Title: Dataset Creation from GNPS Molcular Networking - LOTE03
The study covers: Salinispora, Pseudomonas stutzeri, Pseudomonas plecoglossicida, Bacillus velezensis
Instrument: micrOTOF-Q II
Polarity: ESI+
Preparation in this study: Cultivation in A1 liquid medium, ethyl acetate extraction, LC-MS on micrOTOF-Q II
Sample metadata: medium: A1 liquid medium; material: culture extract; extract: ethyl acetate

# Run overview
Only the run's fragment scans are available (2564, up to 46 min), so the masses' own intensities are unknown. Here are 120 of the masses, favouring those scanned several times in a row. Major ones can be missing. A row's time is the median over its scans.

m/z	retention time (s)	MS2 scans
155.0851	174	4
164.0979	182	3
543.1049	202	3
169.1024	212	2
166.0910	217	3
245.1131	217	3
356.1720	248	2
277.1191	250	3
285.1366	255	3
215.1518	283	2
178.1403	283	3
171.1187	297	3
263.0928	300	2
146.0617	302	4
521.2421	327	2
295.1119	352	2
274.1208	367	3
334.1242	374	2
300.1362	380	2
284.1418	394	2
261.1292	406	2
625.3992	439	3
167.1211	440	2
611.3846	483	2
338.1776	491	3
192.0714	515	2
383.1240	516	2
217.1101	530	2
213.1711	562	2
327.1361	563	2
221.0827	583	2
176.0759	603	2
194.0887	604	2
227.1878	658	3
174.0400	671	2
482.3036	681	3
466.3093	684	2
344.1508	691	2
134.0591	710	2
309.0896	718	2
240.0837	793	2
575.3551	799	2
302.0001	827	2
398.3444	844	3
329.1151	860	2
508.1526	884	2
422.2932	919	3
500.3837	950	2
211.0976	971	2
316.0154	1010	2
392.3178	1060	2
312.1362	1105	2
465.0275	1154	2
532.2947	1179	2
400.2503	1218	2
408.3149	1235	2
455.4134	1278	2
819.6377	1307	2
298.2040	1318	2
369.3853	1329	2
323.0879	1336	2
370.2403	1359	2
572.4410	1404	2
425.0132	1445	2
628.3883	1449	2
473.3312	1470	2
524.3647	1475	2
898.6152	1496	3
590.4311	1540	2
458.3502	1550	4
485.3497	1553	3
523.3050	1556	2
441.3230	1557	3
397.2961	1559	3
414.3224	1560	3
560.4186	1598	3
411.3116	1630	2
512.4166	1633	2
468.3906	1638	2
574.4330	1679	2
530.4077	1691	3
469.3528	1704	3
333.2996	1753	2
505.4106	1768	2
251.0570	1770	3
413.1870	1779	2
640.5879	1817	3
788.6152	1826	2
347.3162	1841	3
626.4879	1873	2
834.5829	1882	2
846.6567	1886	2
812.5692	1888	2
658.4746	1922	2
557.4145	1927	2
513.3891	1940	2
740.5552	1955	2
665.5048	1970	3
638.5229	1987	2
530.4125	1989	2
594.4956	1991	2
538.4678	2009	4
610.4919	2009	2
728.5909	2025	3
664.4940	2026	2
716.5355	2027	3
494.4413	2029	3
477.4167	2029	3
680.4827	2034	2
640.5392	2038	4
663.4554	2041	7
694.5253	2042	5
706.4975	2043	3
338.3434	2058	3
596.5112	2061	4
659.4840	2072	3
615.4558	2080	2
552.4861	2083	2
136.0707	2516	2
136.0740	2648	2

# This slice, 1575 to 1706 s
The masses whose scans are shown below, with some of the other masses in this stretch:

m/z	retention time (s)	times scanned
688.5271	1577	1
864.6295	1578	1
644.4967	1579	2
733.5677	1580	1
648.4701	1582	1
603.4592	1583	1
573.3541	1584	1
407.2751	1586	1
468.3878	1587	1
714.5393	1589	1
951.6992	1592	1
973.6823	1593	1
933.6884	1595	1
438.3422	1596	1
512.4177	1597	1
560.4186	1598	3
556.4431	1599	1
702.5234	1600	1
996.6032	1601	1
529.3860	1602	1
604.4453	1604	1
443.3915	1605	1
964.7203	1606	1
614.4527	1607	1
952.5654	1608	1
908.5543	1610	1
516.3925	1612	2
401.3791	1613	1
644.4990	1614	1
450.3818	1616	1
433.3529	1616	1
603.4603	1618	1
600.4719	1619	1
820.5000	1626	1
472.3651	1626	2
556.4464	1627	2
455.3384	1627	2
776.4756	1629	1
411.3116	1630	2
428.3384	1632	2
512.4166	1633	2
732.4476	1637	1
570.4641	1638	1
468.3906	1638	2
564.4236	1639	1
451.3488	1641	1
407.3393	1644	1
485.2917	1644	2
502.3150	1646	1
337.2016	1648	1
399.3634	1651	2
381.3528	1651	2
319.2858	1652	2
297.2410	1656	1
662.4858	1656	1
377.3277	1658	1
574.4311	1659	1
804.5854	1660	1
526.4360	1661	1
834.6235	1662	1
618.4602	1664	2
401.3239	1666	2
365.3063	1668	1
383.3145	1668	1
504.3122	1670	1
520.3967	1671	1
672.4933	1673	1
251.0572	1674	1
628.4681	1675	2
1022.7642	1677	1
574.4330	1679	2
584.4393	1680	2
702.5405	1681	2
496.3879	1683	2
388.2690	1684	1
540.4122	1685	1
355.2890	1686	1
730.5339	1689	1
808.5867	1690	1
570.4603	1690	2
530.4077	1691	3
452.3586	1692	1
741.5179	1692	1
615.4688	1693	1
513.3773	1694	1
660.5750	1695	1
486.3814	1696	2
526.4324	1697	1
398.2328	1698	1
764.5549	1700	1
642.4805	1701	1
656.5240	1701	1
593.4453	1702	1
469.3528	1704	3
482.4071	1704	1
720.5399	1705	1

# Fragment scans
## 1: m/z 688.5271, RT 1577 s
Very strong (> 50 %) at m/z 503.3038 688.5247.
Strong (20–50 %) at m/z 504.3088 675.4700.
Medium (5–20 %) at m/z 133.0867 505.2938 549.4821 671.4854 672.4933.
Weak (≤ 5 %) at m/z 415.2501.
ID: Ranked ion formulas (unconfirmed): C38H75NO7P+, score 0.22. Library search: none.

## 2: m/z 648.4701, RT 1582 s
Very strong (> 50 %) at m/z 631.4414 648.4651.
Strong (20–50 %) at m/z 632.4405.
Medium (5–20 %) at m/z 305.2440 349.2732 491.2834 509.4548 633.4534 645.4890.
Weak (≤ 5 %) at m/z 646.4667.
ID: The ion is C34H66NO10+. A better scan would help confirm this.
Fragment ions:
- 349.2732 C22H37O3+
- 491.2834 C24H43O10+
- 509.4548 C32H61O4+
- 631.4414 C34H63O10+
- 632.4405 C33H62NO10+
- 648.4651 C34H66NO10+ precursor

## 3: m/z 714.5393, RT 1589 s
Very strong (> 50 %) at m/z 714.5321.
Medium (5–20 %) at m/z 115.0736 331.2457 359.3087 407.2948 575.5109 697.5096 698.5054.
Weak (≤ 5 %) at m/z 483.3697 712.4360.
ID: Precursor loses NH3 to 697.5096. Ranked ion formulas (unconfirmed): C42H72N3O6+, score 0.11. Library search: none.

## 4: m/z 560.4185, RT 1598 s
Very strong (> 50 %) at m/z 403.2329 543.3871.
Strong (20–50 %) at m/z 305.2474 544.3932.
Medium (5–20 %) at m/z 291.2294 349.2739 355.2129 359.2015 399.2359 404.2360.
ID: Ion C30H58NO8+, likely [M+NH4]+ of C30H54O8; structure open.
Fragment ions:
- 291.2294 C19H31O2+
- 305.2474 C20H33O2+
- 403.2329 C20H35O8+
- 543.3871 C30H55O8+

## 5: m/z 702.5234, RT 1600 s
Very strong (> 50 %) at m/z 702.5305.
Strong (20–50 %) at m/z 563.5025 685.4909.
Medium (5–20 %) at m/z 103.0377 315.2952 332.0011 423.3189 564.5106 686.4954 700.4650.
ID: Precursor loses NH3 to 685.4909. Low-mass fragments fit 103.0377 C4H7O3+. No formula scored well. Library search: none.

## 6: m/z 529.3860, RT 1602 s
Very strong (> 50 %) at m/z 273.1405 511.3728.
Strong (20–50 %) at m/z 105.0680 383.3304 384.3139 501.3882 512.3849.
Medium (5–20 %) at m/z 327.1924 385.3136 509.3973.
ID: Precursor loses H2O to 511.3728, CO to 501.3882. No formula scored well. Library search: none.

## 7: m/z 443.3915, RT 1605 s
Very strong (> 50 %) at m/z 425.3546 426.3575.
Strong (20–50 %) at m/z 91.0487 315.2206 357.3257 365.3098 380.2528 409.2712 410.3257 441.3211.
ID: No formula scored well. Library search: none.

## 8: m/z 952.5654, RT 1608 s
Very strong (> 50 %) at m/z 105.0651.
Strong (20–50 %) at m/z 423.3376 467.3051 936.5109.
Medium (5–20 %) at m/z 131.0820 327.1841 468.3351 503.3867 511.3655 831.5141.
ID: Low-mass fragments fit 105.0651 C3H9N2O2+. No formula scored well. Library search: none.

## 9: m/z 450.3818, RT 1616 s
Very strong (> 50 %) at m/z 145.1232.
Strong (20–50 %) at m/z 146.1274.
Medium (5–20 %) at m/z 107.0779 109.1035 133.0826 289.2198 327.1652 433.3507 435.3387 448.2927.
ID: Tentative composition C24H52NO6+.
Fragment ions:
- 145.1232 C8H17O2+
- 433.3507 C24H49O6+

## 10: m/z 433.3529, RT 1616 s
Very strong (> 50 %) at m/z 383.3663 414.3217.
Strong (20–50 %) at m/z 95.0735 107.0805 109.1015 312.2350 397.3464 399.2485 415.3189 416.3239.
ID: Precursor loses NH3 to 416.3239. Low-mass fragments fit 109.1015 C8H13+, 107.0805 C3H11N2O2+. No formula scored well. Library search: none.

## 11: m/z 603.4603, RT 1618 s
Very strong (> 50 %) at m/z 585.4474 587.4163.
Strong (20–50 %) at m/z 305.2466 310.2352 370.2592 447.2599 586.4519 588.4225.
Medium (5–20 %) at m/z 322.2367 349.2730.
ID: Precursor loses H2O to 585.4474. Ranked ion formulas (unconfirmed): C39H59N2O3+, score 0.19. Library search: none.

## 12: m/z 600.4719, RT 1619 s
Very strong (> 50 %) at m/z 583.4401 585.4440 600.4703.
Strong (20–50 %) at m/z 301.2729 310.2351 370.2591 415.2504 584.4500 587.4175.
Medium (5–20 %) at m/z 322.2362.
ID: Tentative composition C30H66NO10+. A better scan would help confirm this.
Fragment ions:
- 301.2729 C18H37O3+
- 310.2351 C18H32NO3+
- 322.2362 C19H32NO3+
- 415.2504 C18H39O10+
- 583.4401 C30H63O10+
- 600.4703 C30H66NO10+ precursor

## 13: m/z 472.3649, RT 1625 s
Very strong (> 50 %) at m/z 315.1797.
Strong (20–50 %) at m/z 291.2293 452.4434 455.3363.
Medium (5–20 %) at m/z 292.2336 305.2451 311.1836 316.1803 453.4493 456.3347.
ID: Ion C26H50NO6+, likely [M+NH4]+ of C26H46O6; structure open.
Fragment ions:
- 315.1797 C16H27O6+
- 455.3363 C26H47O6+
- 456.3347 C25H46NO6+

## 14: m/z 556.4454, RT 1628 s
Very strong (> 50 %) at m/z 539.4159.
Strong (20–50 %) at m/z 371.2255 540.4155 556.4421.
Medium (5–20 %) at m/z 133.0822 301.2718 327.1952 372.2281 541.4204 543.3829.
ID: The ion is C28H62NO9+. Class: Organooxygen compounds.
Fragment ions:
- 301.2718 C18H37O3+
- 371.2255 C16H35O9+
- 539.4159 C28H59O9+
- 540.4155 C27H58NO9+
- 556.4421 C28H62NO9+ precursor

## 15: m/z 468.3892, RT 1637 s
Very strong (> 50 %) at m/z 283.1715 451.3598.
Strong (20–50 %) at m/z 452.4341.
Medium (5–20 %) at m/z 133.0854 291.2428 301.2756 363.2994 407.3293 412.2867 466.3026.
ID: The ion is C24H54NO7+. A better scan would help confirm this.

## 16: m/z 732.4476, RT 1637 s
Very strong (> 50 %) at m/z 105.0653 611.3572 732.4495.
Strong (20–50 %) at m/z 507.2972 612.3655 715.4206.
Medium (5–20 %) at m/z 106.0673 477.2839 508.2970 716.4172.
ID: Precursor loses NH3 to 715.4206. Ranked ion formulas (unconfirmed): C40H66N3O5S2+, score 0.43. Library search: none.

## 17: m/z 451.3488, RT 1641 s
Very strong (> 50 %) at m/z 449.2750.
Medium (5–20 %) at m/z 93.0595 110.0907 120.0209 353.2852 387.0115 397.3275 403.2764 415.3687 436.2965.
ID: Precursor loses HCl to 415.3687. No formula scored well. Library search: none.

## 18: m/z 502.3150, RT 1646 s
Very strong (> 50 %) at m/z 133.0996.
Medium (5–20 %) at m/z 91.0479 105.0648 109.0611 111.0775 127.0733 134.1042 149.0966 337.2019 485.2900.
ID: Precursor loses NH3 to 485.2900. Low-mass fragments fit 105.0648 C3H9N2O2+. No formula scored well. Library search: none.

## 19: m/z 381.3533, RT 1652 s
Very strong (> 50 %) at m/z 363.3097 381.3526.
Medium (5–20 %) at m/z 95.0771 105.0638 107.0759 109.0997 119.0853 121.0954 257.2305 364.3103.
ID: Tentative composition C28H45+. This ion alone may not settle the call.

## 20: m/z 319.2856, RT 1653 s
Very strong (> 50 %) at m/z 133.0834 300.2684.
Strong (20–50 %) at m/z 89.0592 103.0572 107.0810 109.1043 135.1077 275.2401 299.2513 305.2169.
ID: Tentative composition C18H39O4+. This ion alone may not settle the call. Some main peaks are unassigned, so the spectrum may be mixed.

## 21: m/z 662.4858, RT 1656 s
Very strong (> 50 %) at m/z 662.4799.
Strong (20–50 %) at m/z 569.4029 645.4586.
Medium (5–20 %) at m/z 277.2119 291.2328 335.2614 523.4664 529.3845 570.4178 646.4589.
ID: Tentative composition C35H68NO10+.
Fragment ions:
- 291.2328 C19H31O2+
- 529.3845 C33H53O5+
- 569.4029 C32H57O8+
- 570.4178 C28H60NO10+
- 645.4586 C35H65O10+
- 662.4799 C35H68NO10+ precursor

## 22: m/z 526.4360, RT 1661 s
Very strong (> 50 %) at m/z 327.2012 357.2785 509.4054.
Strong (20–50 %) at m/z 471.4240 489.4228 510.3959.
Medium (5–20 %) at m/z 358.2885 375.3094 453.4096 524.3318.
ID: Precursor loses NH3 to 509.4054. No formula scored well. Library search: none.

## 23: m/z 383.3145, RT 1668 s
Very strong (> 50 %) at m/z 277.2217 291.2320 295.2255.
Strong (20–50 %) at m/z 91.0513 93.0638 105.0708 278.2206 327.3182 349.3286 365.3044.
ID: Precursor loses H2O to 365.3044. Low-mass fragments fit 105.0708 C8H9+. No formula scored well. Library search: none.

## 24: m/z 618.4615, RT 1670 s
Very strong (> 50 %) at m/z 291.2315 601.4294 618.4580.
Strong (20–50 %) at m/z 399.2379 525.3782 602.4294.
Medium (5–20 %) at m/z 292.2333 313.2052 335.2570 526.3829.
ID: Tentative composition C33H64NO9+.
Fragment ions:
- 291.2315 C19H31O2+
- 335.2570 C21H35O3+
- 525.3782 C30H53O7+
- 601.4294 C33H61O9+
- 602.4294 C32H60NO9+
- 618.4580 C33H64NO9+ precursor

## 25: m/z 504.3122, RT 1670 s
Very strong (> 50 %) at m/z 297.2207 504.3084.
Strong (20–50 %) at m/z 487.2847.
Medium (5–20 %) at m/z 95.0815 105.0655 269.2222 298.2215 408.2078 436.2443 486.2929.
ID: Precursor loses NH3 to 487.2847. Ranked ion formulas (unconfirmed): C24H46N3O6S+, score 0.27; C27H42N3O6+, score 0.08. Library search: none.

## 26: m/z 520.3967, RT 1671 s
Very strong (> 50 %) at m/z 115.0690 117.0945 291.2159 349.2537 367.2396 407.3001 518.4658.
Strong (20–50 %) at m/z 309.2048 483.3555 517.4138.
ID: No formula scored well. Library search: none.

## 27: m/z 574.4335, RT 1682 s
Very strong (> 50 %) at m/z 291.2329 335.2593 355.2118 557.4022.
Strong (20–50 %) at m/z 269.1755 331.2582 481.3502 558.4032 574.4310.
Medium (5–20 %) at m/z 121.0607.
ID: Tentative composition C31H60NO8+.

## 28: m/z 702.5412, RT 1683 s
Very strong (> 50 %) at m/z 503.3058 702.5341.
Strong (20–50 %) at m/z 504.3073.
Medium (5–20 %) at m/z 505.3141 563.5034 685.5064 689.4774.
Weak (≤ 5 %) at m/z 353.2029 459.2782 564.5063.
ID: Ranked ion formulas (unconfirmed): C39H77NO7P+, score 0.12. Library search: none.

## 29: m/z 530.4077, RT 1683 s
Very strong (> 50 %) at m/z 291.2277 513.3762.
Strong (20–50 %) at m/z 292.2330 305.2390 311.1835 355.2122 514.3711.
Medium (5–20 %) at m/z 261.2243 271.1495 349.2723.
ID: Tentative composition C29H56NO7+. A better scan would help confirm this.

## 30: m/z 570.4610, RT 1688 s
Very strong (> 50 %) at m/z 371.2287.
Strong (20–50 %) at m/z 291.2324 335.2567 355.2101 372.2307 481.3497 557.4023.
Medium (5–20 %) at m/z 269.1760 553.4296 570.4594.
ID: Ion C29H64NO9+, likely [M+NH4]+ of C29H60O9; structure open. A better scan would help confirm this.
Fragment ions:
- 269.1760 C15H25O4+
- 291.2324 C19H31O2+
- 371.2287 C16H35O9+
- 553.4296 C29H61O9+
- 570.4594 C29H64NO9+ precursor
Chance of each structure for C29H60O9 [M+NH4]+:
- CCCCCCCCCCCCCOCCOCCOCCOCCOCCOCCOCCOCCO, p=0.17
- other, p=0.83

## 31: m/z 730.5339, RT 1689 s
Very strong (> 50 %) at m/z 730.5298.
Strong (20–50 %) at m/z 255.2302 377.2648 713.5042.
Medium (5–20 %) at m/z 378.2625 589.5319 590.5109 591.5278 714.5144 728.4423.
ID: Precursor loses NH3 to 713.5042. Ranked ion formulas (unconfirmed): C42H72N3O7+, score 0.10. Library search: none.

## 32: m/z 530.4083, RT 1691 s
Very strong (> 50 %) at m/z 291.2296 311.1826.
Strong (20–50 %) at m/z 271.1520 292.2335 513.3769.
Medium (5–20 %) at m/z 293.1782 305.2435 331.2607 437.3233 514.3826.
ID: Tentative composition C29H56NO7+.
Fragment ions:
- 271.1520 C14H23O5+
- 291.2296 C19H31O2+
- 437.3233 C26H45O5+
- 513.3769 C29H53O7+

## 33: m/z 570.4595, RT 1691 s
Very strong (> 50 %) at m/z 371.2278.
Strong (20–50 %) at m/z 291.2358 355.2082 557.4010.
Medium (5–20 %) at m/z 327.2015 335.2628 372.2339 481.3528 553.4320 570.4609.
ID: Tentative composition C29H64NO9+. A better scan would help confirm this.

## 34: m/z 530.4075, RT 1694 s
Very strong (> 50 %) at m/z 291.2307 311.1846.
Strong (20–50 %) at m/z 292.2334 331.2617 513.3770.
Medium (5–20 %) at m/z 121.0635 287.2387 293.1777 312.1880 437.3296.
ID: Tentative composition C29H56NO7+.
Fragment ions:
- 121.0635 C8H9O+
- 287.2387 C20H31O+
- 291.2307 C19H31O2+
- 437.3296 C26H45O5+
- 513.3770 C29H53O7+

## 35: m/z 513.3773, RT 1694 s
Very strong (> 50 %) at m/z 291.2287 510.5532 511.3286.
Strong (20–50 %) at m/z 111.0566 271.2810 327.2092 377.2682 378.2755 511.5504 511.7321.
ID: Tentative composition C29H53O7+. This ion alone may not settle the call. Some main peaks are unassigned, so the spectrum may be mixed.

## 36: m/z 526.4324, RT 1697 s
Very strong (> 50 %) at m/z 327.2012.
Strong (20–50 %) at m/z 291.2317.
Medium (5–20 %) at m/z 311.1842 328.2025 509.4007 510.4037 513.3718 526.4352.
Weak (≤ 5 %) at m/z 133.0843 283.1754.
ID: Ion C27H60NO8+, likely [M+NH4]+ of C27H56O8; structure open. A better scan would help confirm this.
Fragment ions:
- 283.1754 C12H27O7+
- 327.2012 C14H31O8+
- 509.4007 C27H57O8+
- 510.4037 C26H56NO8+
- 526.4352 C27H60NO8+ precursor

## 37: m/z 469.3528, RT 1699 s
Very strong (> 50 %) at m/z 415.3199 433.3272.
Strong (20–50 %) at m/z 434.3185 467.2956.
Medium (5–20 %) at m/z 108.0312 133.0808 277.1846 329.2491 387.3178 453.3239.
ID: Precursor loses 2 H2O to 433.3272, 3 H2O to 415.3199. No formula scored well. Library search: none.

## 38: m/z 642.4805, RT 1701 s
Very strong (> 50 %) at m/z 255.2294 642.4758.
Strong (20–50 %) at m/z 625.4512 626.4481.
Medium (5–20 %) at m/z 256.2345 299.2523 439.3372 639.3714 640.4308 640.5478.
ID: The ion is C32H68NO11+. A better scan would help confirm this.

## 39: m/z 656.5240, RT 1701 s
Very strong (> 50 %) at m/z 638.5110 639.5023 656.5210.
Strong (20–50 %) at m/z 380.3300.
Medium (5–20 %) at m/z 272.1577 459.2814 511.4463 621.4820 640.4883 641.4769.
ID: Precursor loses H2O to 638.5110, H2O + NH3 to 621.4820. Ranked ion formulas (unconfirmed): C41H70NO5+, score 0.72. Assuming C41H70NO5+: assigned product ions: 640.4883 C40H66NO5+, 639.5023 C41H67O5+, 638.5110 C41H68NO4+, 380.3300 C27H42N+. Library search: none.

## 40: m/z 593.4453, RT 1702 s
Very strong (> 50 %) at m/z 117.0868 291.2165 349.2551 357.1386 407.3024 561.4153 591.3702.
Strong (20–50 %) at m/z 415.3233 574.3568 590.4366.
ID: Precursor loses CH4O to 561.4153. No formula scored well. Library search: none.

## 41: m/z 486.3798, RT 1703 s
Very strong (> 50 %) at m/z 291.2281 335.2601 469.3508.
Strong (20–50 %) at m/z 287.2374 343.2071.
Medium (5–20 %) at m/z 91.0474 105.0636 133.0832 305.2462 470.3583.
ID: Tentative composition C27H52NO6+. Some main peaks are unassigned, so the spectrum may be mixed.

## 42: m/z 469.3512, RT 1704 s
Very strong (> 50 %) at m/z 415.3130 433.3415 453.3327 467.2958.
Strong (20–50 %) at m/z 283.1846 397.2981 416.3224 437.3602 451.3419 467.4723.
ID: Precursor loses H2O to 451.3419. No formula scored well. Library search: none.

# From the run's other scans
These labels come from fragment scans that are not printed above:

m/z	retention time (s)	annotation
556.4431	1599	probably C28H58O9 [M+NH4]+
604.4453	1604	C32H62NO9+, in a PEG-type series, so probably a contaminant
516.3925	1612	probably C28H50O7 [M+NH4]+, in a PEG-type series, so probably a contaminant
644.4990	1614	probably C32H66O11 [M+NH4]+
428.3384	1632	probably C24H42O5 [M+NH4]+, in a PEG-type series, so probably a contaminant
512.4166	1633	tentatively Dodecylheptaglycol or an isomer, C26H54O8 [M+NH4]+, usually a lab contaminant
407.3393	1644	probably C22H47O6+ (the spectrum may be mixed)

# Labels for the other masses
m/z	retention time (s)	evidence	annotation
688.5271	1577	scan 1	unlabelled
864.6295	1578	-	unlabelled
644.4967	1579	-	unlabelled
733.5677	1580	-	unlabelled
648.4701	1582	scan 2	probably C34H66NO10+
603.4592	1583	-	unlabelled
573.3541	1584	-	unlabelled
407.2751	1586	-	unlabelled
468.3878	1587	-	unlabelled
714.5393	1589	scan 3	unlabelled
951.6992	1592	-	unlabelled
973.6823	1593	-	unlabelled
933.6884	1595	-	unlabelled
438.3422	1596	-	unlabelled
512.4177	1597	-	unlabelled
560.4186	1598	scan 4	probably C30H54O8 [M+NH4]+, in a PEG-type series, so probably a contaminant
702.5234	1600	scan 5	unlabelled
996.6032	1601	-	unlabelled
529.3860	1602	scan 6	unlabelled
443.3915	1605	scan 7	unlabelled
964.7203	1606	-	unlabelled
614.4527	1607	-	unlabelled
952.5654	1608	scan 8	unlabelled
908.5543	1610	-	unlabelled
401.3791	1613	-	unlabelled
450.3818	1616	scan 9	tentatively C24H52NO6+
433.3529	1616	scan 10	unlabelled
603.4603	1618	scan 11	unlabelled
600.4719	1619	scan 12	tentatively C30H66NO10+
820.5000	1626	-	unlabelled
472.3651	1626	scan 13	probably C26H46O6 [M+NH4]+, in a PEG-type series, so probably a contaminant
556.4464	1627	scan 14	C28H62NO9+
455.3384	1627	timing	probably [M+H]+ of the molecule that gives 472.3651 (C26H46O6), in a PEG-type series, so probably a contaminant
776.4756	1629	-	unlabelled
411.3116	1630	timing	probably [M+H]+ of the molecule that gives 428.3384 (C24H42O5), in a PEG-type series, so probably a contaminant
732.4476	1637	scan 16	unlabelled
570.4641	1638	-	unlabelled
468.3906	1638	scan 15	probably C24H54NO7+
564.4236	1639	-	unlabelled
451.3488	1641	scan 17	unlabelled
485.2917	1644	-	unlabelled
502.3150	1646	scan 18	unlabelled
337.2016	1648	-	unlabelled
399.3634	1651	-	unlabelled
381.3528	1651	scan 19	tentatively C28H45+
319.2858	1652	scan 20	tentatively C18H39O4+ (the spectrum may be mixed)
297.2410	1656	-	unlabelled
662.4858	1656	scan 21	tentatively C35H68NO10+, in a PEG-type series, so probably a contaminant
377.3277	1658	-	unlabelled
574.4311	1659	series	likely a PEG-type polymer or detergent, in a series 44.026 Da apart in neutral mass
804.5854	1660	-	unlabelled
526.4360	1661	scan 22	unlabelled
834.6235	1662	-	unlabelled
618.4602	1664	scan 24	tentatively C33H64NO9+, in a PEG-type series, so probably a contaminant
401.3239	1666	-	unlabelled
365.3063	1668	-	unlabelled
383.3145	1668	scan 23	unlabelled
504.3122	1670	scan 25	unlabelled
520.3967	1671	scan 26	unlabelled
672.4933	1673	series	likely a PEG-type polymer or detergent, in a series 44.026 Da apart in neutral mass
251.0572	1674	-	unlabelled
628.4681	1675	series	likely a PEG-type polymer or detergent, in a series 44.026 Da apart in neutral mass
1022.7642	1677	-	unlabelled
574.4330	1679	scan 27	tentatively C31H60NO8+, in a PEG-type series, so probably a contaminant
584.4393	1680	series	likely a PEG-type polymer or detergent, in a series 44.026 Da apart in neutral mass
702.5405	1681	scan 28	unlabelled
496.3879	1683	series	likely a PEG-type polymer or detergent, in a series 44.026 Da apart in neutral mass
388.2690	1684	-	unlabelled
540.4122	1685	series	likely a PEG-type polymer or detergent, in a series 44.026 Da apart in neutral mass
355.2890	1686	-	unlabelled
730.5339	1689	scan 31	unlabelled
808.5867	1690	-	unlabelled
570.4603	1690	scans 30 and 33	probably C29H60O9 [M+NH4]+
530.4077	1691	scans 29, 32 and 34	tentatively C29H56NO7+, in a PEG-type series, so probably a contaminant
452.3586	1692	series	likely a PEG-type polymer or detergent, in a series 44.026 Da apart in neutral mass
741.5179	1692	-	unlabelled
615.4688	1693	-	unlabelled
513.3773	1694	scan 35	tentatively C29H53O7+ (the spectrum may be mixed)
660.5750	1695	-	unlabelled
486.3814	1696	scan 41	tentatively C27H52NO6+ (the spectrum may be mixed), in a PEG-type series, so probably a contaminant
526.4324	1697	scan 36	probably C27H56O8 [M+NH4]+
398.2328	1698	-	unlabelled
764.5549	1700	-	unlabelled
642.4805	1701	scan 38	probably C32H68NO11+, in a PEG-type series, so probably a contaminant
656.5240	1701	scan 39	unlabelled
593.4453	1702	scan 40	unlabelled
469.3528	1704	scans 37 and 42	unlabelled
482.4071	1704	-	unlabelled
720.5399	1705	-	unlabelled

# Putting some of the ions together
- At 1626 s, 2 masses probably come from one molecule, C26H46O6, in a PEG-type series, so probably a contaminant: 472.3651 [M+NH4]+ and 455.3384 [M+H]+.
- At 1632 s, 2 masses probably come from one molecule, C24H42O5, in a PEG-type series, so probably a contaminant: 428.3384 [M+NH4]+ and 411.3116 [M+H]+.